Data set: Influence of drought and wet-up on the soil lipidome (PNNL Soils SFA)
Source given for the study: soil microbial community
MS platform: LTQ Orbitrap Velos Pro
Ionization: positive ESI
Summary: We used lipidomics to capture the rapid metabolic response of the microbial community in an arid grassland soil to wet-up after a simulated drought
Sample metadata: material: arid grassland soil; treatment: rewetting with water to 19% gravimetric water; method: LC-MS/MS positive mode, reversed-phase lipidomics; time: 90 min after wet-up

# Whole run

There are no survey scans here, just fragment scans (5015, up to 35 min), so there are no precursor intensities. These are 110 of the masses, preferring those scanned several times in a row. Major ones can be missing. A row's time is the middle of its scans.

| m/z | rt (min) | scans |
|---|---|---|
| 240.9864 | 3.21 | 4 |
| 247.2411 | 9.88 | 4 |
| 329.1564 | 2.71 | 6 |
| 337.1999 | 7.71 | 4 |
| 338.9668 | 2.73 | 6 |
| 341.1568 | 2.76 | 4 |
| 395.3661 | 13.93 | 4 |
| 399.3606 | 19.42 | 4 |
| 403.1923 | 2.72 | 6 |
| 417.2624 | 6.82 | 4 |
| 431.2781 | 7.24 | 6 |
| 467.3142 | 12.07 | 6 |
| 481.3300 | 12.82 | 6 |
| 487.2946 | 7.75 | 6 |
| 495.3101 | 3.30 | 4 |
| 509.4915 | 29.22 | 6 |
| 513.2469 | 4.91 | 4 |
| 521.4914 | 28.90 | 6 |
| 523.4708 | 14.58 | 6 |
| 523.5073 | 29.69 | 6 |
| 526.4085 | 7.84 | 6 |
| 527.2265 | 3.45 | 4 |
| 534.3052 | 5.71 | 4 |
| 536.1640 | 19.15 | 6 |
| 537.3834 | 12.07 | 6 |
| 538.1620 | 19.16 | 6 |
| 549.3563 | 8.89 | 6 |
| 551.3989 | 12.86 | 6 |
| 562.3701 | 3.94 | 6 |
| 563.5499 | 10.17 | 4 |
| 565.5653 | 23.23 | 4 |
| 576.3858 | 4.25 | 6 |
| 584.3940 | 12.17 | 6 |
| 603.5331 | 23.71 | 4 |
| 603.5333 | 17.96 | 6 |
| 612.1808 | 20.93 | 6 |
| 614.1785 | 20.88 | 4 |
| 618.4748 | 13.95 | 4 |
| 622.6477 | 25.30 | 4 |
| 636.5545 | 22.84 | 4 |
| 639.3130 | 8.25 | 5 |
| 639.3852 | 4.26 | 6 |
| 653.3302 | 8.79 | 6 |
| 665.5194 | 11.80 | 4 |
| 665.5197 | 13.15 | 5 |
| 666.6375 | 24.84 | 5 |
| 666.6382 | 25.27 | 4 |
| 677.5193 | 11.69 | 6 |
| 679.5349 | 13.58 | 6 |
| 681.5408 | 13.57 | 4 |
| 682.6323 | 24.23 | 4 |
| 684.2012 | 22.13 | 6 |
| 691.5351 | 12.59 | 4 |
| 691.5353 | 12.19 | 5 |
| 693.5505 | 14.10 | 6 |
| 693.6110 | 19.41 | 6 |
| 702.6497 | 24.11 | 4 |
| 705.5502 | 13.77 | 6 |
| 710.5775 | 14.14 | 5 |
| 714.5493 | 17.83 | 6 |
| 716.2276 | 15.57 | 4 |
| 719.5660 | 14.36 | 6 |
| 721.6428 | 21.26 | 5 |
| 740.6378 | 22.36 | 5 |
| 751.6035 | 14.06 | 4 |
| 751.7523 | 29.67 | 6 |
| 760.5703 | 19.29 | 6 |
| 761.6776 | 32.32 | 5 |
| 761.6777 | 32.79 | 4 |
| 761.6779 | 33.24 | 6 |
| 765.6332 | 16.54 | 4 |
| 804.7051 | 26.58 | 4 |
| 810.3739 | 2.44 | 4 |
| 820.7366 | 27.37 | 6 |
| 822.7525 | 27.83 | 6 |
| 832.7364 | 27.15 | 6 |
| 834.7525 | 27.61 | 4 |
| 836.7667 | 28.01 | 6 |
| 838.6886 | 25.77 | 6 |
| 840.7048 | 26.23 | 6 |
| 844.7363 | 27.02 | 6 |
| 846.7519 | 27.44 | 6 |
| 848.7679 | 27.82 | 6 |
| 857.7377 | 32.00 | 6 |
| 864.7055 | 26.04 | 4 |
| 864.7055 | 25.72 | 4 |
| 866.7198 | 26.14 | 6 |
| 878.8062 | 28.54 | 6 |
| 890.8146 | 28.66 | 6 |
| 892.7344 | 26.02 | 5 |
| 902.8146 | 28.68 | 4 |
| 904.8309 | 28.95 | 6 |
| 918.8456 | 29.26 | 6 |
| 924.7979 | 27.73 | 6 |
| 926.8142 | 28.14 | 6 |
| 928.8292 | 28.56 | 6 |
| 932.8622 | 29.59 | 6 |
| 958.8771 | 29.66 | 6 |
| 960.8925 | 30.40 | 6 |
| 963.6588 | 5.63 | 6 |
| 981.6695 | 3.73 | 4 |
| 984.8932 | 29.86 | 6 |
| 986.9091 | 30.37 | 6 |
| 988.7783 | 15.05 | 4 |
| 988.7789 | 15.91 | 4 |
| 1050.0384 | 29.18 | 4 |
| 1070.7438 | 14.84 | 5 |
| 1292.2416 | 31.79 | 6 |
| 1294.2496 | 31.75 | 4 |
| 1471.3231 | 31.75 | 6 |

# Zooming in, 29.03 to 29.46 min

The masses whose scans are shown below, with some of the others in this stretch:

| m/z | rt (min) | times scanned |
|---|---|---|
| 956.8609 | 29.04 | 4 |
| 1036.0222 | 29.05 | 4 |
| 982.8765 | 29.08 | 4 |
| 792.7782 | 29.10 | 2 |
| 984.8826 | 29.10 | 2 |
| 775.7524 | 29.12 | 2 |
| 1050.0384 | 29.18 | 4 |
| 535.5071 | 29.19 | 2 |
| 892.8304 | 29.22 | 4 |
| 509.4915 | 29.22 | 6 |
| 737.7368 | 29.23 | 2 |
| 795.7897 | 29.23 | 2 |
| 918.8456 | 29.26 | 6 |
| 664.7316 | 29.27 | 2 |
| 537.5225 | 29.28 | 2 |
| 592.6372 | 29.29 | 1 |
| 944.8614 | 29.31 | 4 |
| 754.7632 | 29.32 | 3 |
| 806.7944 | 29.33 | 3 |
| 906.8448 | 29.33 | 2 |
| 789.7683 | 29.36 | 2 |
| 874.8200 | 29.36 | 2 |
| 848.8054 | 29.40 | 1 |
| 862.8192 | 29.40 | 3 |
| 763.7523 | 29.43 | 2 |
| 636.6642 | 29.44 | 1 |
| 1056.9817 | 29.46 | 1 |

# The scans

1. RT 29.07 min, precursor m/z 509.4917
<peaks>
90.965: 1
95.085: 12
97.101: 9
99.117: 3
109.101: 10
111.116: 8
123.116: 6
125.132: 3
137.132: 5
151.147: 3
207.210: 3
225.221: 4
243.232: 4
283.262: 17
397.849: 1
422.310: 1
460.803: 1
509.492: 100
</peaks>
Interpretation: Ion formula probably C33H65O3+.
Peak assignments:
  95.085 = C7H11+
  97.101 = C7H13+
  99.117 = C7H15+
  109.101 = C8H13+
  111.116 = C8H15+
  123.116 = C9H15+
  125.132 = C9H17+
  137.132 = C10H17+
  151.147 = C11H19+
  207.210 = C15H27+
  225.221 = C15H29O+
  283.262 = C18H35O2+
  509.492 = C33H65O3+ (precursor)

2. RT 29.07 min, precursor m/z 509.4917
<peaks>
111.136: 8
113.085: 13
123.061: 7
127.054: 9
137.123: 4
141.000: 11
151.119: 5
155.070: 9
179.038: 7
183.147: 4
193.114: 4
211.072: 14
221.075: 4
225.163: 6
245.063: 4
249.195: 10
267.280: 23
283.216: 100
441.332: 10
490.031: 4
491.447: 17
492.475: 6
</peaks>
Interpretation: Fragments with one fitting formula: 155.070 C8H11O3+, 127.054 C10H7+.

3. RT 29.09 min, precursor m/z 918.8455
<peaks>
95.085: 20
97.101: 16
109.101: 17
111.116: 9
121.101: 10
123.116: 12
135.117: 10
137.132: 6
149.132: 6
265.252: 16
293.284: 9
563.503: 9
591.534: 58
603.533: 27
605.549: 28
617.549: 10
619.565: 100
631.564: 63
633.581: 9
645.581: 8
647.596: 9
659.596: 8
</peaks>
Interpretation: Level 3: TG 55:2 | C58H108O6 | [M+NH4]+.
Peak assignments:
  95.085 = C7H11+
  97.101 = C7H13+
  109.101 = C8H13+
  111.116 = C8H15+
  121.101 = C9H13+
  123.116 = C9H15+
  135.117 = C10H15+
  137.132 = C10H17+
  149.132 = C11H17+
  265.252 = C18H33O+
  293.284 = C20H37O+
  563.503 = C36H67O4+
  591.534 = C38H71O4+
  603.533 = C39H71O4+
  605.549 = C39H73O4+
  617.549 = C40H73O4+
  619.565 = C40H75O4+
  631.564 = C41H75O4+
  633.581 = C41H77O4+
  645.581 = C42H77O4+
  647.596 = C42H79O4+
  659.596 = C43H79O4+

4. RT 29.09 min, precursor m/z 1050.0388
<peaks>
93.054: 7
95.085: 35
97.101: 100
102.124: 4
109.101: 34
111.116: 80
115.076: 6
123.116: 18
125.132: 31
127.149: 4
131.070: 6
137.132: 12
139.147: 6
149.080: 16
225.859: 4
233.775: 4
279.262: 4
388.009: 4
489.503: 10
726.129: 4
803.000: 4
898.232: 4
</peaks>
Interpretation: Fragments with one fitting formula: 139.147 C10H19+, 137.132 C10H17+, 125.132 C9H17+, 123.116 C9H15+, 115.076 C6H11O2+, 111.116 C8H15+, 109.101 C8H13+, 97.101 C7H13+, 95.085 C7H11+, 93.054 C3H9O3+.

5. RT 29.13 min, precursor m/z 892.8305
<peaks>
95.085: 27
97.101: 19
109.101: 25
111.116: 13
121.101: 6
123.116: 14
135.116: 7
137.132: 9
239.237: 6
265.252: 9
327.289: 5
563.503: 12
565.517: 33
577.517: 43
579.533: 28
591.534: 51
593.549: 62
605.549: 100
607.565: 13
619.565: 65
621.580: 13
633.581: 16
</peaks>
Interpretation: Lipid: TG 53:1 (C56H106O6, [M+NH4]+).
Peak assignments:
  95.085 = C7H11+
  97.101 = C7H13+
  109.101 = C8H13+
  111.116 = C8H15+
  121.101 = C9H13+
  123.116 = C9H15+
  135.116 = C10H15+
  137.132 = C10H17+
  239.237 = C16H31O+
  265.252 = C18H33O+
  327.289 = C20H39O3+
  563.503 = C36H67O4+
  565.517 = C36H69O4+
  577.517 = C37H69O4+
  579.533 = C37H71O4+
  591.534 = C38H71O4+
  593.549 = C38H73O4+
  605.549 = C39H73O4+
  607.565 = C39H75O4+
  619.565 = C40H75O4+
  621.580 = C40H77O4+
  633.581 = C41H77O4+

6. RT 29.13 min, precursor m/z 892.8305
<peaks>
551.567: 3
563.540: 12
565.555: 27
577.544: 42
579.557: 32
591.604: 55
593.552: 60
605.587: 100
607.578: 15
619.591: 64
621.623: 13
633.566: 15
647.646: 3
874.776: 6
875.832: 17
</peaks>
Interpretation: Ion formula probably C56H110NO6+.
Peak assignments:
  563.540 = C37H71O3+
  565.555 = C37H73O3+
  591.604 = C40H79O2+
  605.587 = C40H77O3+
  633.566 = C40H75NO4+•

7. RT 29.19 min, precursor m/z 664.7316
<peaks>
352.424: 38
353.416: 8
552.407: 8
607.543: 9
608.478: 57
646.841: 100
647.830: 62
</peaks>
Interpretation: Likely inorganic or metal-containing ion. A better scan would help confirm this.

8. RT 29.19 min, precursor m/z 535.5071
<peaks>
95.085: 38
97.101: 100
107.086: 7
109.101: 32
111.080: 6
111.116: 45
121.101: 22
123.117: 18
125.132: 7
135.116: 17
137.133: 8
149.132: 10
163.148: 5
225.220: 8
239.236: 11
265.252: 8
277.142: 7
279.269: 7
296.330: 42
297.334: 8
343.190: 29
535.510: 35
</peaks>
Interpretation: Fragments with one fitting formula: 149.132 C11H17+, 135.116 C10H15+, 125.132 C9H17+, 123.117 C9H15+, 121.101 C9H13+, 111.116 C8H15+, 111.080 C7H11O+, 109.101 C8H13+, 107.086 C8H11+, 97.101 C7H13+, 95.085 C7H11+.

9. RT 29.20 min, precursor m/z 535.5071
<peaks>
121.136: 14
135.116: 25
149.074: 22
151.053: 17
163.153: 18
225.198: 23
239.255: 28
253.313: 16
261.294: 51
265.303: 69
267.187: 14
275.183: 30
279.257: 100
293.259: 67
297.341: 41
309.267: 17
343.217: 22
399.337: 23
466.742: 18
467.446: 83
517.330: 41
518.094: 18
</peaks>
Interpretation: Losses from the precursor: C5H8 to 467.446. Fragments with one fitting formula: 135.116 C10H15+.

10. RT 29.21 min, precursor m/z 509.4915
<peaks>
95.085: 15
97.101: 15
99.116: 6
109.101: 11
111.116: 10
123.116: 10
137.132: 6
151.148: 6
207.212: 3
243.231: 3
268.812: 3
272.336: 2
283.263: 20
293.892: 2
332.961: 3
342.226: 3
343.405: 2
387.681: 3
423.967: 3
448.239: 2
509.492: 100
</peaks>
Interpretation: Ion formula probably C33H65O3+. May be an in-source fragment.
Peak assignments:
  95.085 = C7H11+
  97.101 = C7H13+
  99.116 = C7H15+
  109.101 = C8H13+
  111.116 = C8H15+
  123.116 = C9H15+
  137.132 = C10H17+
  151.148 = C11H19+
  243.231 = C15H31O2+
  283.263 = C18H35O2+
  509.492 = C33H65O3+ (precursor)

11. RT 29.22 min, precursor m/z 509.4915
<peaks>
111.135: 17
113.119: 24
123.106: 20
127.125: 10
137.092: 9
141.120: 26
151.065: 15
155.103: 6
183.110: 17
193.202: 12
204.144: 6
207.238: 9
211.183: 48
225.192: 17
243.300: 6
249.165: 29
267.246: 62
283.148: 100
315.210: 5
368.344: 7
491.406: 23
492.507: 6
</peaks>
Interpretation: Ion formula probably C33H65O3+. A better scan would help confirm this. Much of the strong signal is not assigned to this ion.

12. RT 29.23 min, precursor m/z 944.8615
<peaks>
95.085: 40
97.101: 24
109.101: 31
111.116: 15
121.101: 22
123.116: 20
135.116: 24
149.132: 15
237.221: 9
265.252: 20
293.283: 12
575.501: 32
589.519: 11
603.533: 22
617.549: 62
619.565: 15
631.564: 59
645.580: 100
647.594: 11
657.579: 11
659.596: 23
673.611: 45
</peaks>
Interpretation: triacylglycerol; TG 57:3; C60H110O6; [M+NH4]+.
Peak assignments:
  95.085 = C7H11+
  97.101 = C7H13+
  109.101 = C8H13+
  111.116 = C8H15+
  121.101 = C9H13+
  123.116 = C9H15+
  135.116 = C10H15+
  149.132 = C11H17+
  237.221 = C16H29O+
  265.252 = C18H33O+
  293.283 = C20H37O+
  575.501 = C37H67O4+
  589.519 = C38H69O4+
  603.533 = C39H71O4+
  617.549 = C40H73O4+
  619.565 = C40H75O4+
  631.564 = C41H75O4+
  645.580 = C42H77O4+
  647.594 = C42H79O4+
  657.579 = C43H77O4+
  659.596 = C43H79O4+
  673.611 = C44H81O4+

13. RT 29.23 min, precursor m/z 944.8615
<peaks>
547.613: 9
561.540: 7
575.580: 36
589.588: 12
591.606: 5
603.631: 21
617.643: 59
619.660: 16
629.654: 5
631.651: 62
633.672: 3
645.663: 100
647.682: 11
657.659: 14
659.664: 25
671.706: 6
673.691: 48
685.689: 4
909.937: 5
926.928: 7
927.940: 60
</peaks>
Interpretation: Ion formula probably C60H114NO6+.

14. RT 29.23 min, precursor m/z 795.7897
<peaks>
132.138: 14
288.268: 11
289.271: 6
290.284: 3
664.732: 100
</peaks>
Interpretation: Ion formula probably C50H103N2O4+. This ion alone may not settle the call.
Peak assignments:
  132.138 = C7H18NO+
  288.268 = C20H34N+
  664.732 = C45H94NO+

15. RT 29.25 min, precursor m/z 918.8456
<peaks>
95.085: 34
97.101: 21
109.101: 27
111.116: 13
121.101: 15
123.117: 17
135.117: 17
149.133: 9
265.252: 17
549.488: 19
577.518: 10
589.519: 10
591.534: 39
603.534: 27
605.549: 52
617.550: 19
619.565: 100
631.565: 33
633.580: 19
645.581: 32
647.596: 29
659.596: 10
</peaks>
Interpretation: triacylglycerol; TG 55:2; C58H108O6; [M+NH4]+. Only the total of carbons and double bonds is known.
Peak assignments:
  95.085 = C7H11+
  97.101 = C7H13+
  109.101 = C8H13+
  111.116 = C8H15+
  121.101 = C9H13+
  123.117 = C9H15+
  135.117 = C10H15+
  149.133 = C11H17+
  265.252 = C18H33O+
  549.488 = C35H65O4+
  577.518 = C37H69O4+
  589.519 = C38H69O4+
  591.534 = C38H71O4+
  603.534 = C39H71O4+
  605.549 = C39H73O4+
  617.550 = C40H73O4+
  619.565 = C40H75O4+
  631.565 = C41H75O4+
  633.580 = C41H77O4+
  645.581 = C42H77O4+
  647.596 = C42H79O4+
  659.596 = C43H79O4+

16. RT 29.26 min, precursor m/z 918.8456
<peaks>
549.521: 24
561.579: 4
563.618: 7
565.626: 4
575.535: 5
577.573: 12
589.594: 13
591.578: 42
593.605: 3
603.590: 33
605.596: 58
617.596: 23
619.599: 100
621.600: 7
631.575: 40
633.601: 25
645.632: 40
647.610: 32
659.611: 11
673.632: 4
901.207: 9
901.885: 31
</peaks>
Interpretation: Ion formula C58H112NO6+; adduct and structure open.

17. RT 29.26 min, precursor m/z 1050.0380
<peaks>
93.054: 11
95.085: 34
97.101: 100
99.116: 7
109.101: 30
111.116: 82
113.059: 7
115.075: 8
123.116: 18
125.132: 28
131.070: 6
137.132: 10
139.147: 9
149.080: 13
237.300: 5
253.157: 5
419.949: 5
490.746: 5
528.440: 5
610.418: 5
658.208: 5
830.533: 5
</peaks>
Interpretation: Fragments with one fitting formula: 139.147 C10H19+, 137.132 C10H17+, 131.070 C6H11O3+, 125.132 C9H17+, 123.116 C9H15+, 111.116 C8H15+, 109.101 C8H13+, 99.116 C7H15+, 97.101 C7H13+, 95.085 C7H11+, 93.054 C3H9O3+.

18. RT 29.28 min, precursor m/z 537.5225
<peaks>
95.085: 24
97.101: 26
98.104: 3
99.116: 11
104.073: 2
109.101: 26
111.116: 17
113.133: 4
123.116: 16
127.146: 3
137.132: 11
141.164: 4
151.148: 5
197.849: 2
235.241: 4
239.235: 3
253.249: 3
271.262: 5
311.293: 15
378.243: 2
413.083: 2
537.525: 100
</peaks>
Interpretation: Ranked ion formulas (unconfirmed): C35H69O3+ 0.86. If right, neutral C35H68O3, [M+H]+. Assuming C35H69O3+: fragment formulas: 311.293 C20H39O2+, 271.262 C17H35O2+, 235.241 C17H31+, 151.148 C11H19+, 137.132 C10H17+, 123.116 C9H15+, 113.133 C8H17+, 111.116 C8H15+, 109.101 C8H13+, 99.116 C7H15+, 97.101 C7H13+, 95.085 C7H11+.

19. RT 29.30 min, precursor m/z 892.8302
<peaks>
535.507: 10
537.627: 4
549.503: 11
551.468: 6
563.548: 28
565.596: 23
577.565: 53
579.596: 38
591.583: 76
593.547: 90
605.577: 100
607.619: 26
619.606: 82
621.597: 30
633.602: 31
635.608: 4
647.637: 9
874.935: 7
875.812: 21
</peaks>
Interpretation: Ion formula probably C56H110NO6+.

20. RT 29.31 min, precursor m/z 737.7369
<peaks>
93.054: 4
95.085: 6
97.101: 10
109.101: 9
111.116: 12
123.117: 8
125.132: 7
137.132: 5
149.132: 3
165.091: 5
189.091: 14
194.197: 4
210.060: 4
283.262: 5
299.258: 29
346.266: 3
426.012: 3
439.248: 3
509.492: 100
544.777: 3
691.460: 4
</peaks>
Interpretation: Ion formula C48H97O4+; adduct and structure open. Likely class: Glycerolipids.
Peak assignments:
  95.085 = C7H11+
  97.101 = C7H13+
  109.101 = C8H13+
  111.116 = C8H15+
  123.117 = C9H15+
  125.132 = C9H17+
  137.132 = C10H17+
  283.262 = C18H35O2+
  299.258 = C18H35O3+
  509.492 = C33H65O3+

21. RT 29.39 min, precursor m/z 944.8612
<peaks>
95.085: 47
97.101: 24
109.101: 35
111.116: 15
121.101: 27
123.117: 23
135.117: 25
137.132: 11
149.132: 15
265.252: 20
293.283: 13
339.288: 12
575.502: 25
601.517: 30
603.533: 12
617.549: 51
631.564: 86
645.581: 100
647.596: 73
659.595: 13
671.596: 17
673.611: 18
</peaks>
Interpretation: [M+NH4]+ of TG 57:3, C60H110O6 (rule-based lipid annotation).
Peak assignments:
  95.085 = C7H11+
  97.101 = C7H13+
  109.101 = C8H13+
  111.116 = C8H15+
  121.101 = C9H13+
  123.117 = C9H15+
  135.117 = C10H15+
  137.132 = C10H17+
  149.132 = C11H17+
  265.252 = C18H33O+
  293.283 = C20H37O+
  339.288 = C21H39O3+
  575.502 = C37H67O4+
  601.517 = C39H69O4+
  603.533 = C39H71O4+
  617.549 = C40H73O4+
  631.564 = C41H75O4+
  645.581 = C42H77O4+
  647.596 = C42H79O4+
  659.595 = C43H79O4+
  671.596 = C44H79O4+
  673.611 = C44H81O4+

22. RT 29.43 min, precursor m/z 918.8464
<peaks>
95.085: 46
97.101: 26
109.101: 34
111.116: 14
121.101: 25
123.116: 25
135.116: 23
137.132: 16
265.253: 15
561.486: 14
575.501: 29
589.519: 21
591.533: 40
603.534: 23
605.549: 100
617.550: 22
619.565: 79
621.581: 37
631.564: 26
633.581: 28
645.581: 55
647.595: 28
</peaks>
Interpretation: triacylglycerol; TG 55:2; C58H108O6; [M+NH4]+.
Peak assignments:
  95.085 = C7H11+
  97.101 = C7H13+
  109.101 = C8H13+
  111.116 = C8H15+
  121.101 = C9H13+
  123.116 = C9H15+
  135.116 = C10H15+
  137.132 = C10H17+
  265.253 = C18H33O+
  561.486 = C36H65O4+
  575.501 = C37H67O4+
  589.519 = C38H69O4+
  591.533 = C38H71O4+
  603.534 = C39H71O4+
  605.549 = C39H73O4+
  617.550 = C40H73O4+
  619.565 = C40H75O4+
  621.581 = C40H77O4+
  631.564 = C41H75O4+
  633.581 = C41H77O4+
  645.581 = C42H77O4+
  647.595 = C42H79O4+

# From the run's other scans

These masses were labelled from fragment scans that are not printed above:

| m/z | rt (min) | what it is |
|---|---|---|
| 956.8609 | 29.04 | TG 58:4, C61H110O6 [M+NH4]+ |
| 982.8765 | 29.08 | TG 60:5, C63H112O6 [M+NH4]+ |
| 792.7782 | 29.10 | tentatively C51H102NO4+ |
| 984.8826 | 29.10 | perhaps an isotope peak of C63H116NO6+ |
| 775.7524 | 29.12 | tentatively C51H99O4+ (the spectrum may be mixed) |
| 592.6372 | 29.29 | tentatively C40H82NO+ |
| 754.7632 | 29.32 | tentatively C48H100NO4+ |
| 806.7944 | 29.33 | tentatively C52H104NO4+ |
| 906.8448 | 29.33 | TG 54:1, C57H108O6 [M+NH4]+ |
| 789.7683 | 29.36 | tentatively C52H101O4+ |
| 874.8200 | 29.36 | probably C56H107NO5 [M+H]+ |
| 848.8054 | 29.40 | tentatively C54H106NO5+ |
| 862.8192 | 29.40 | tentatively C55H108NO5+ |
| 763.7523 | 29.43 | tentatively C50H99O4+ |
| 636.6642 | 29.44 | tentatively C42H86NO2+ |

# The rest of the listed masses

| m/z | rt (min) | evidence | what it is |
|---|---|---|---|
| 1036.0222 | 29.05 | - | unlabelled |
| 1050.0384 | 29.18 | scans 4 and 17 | unlabelled |
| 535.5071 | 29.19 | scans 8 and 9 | unlabelled |
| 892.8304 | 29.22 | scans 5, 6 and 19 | TG 53:1, C56H106O6 [M+NH4]+ |
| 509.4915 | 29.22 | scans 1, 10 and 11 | tentatively C33H65O3+ |
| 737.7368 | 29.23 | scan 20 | C48H97O4+ |
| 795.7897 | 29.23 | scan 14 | tentatively C50H103N2O4+ |
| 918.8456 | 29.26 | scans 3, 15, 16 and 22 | TG 55:2, C58H108O6 [M+NH4]+ |
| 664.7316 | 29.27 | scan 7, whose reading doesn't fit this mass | unlabelled |
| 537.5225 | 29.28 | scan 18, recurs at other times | unlabelled (perhaps background, or a peak's tail) |
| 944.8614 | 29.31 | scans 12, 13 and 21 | TG 57:3, C60H110O6 [M+NH4]+ |
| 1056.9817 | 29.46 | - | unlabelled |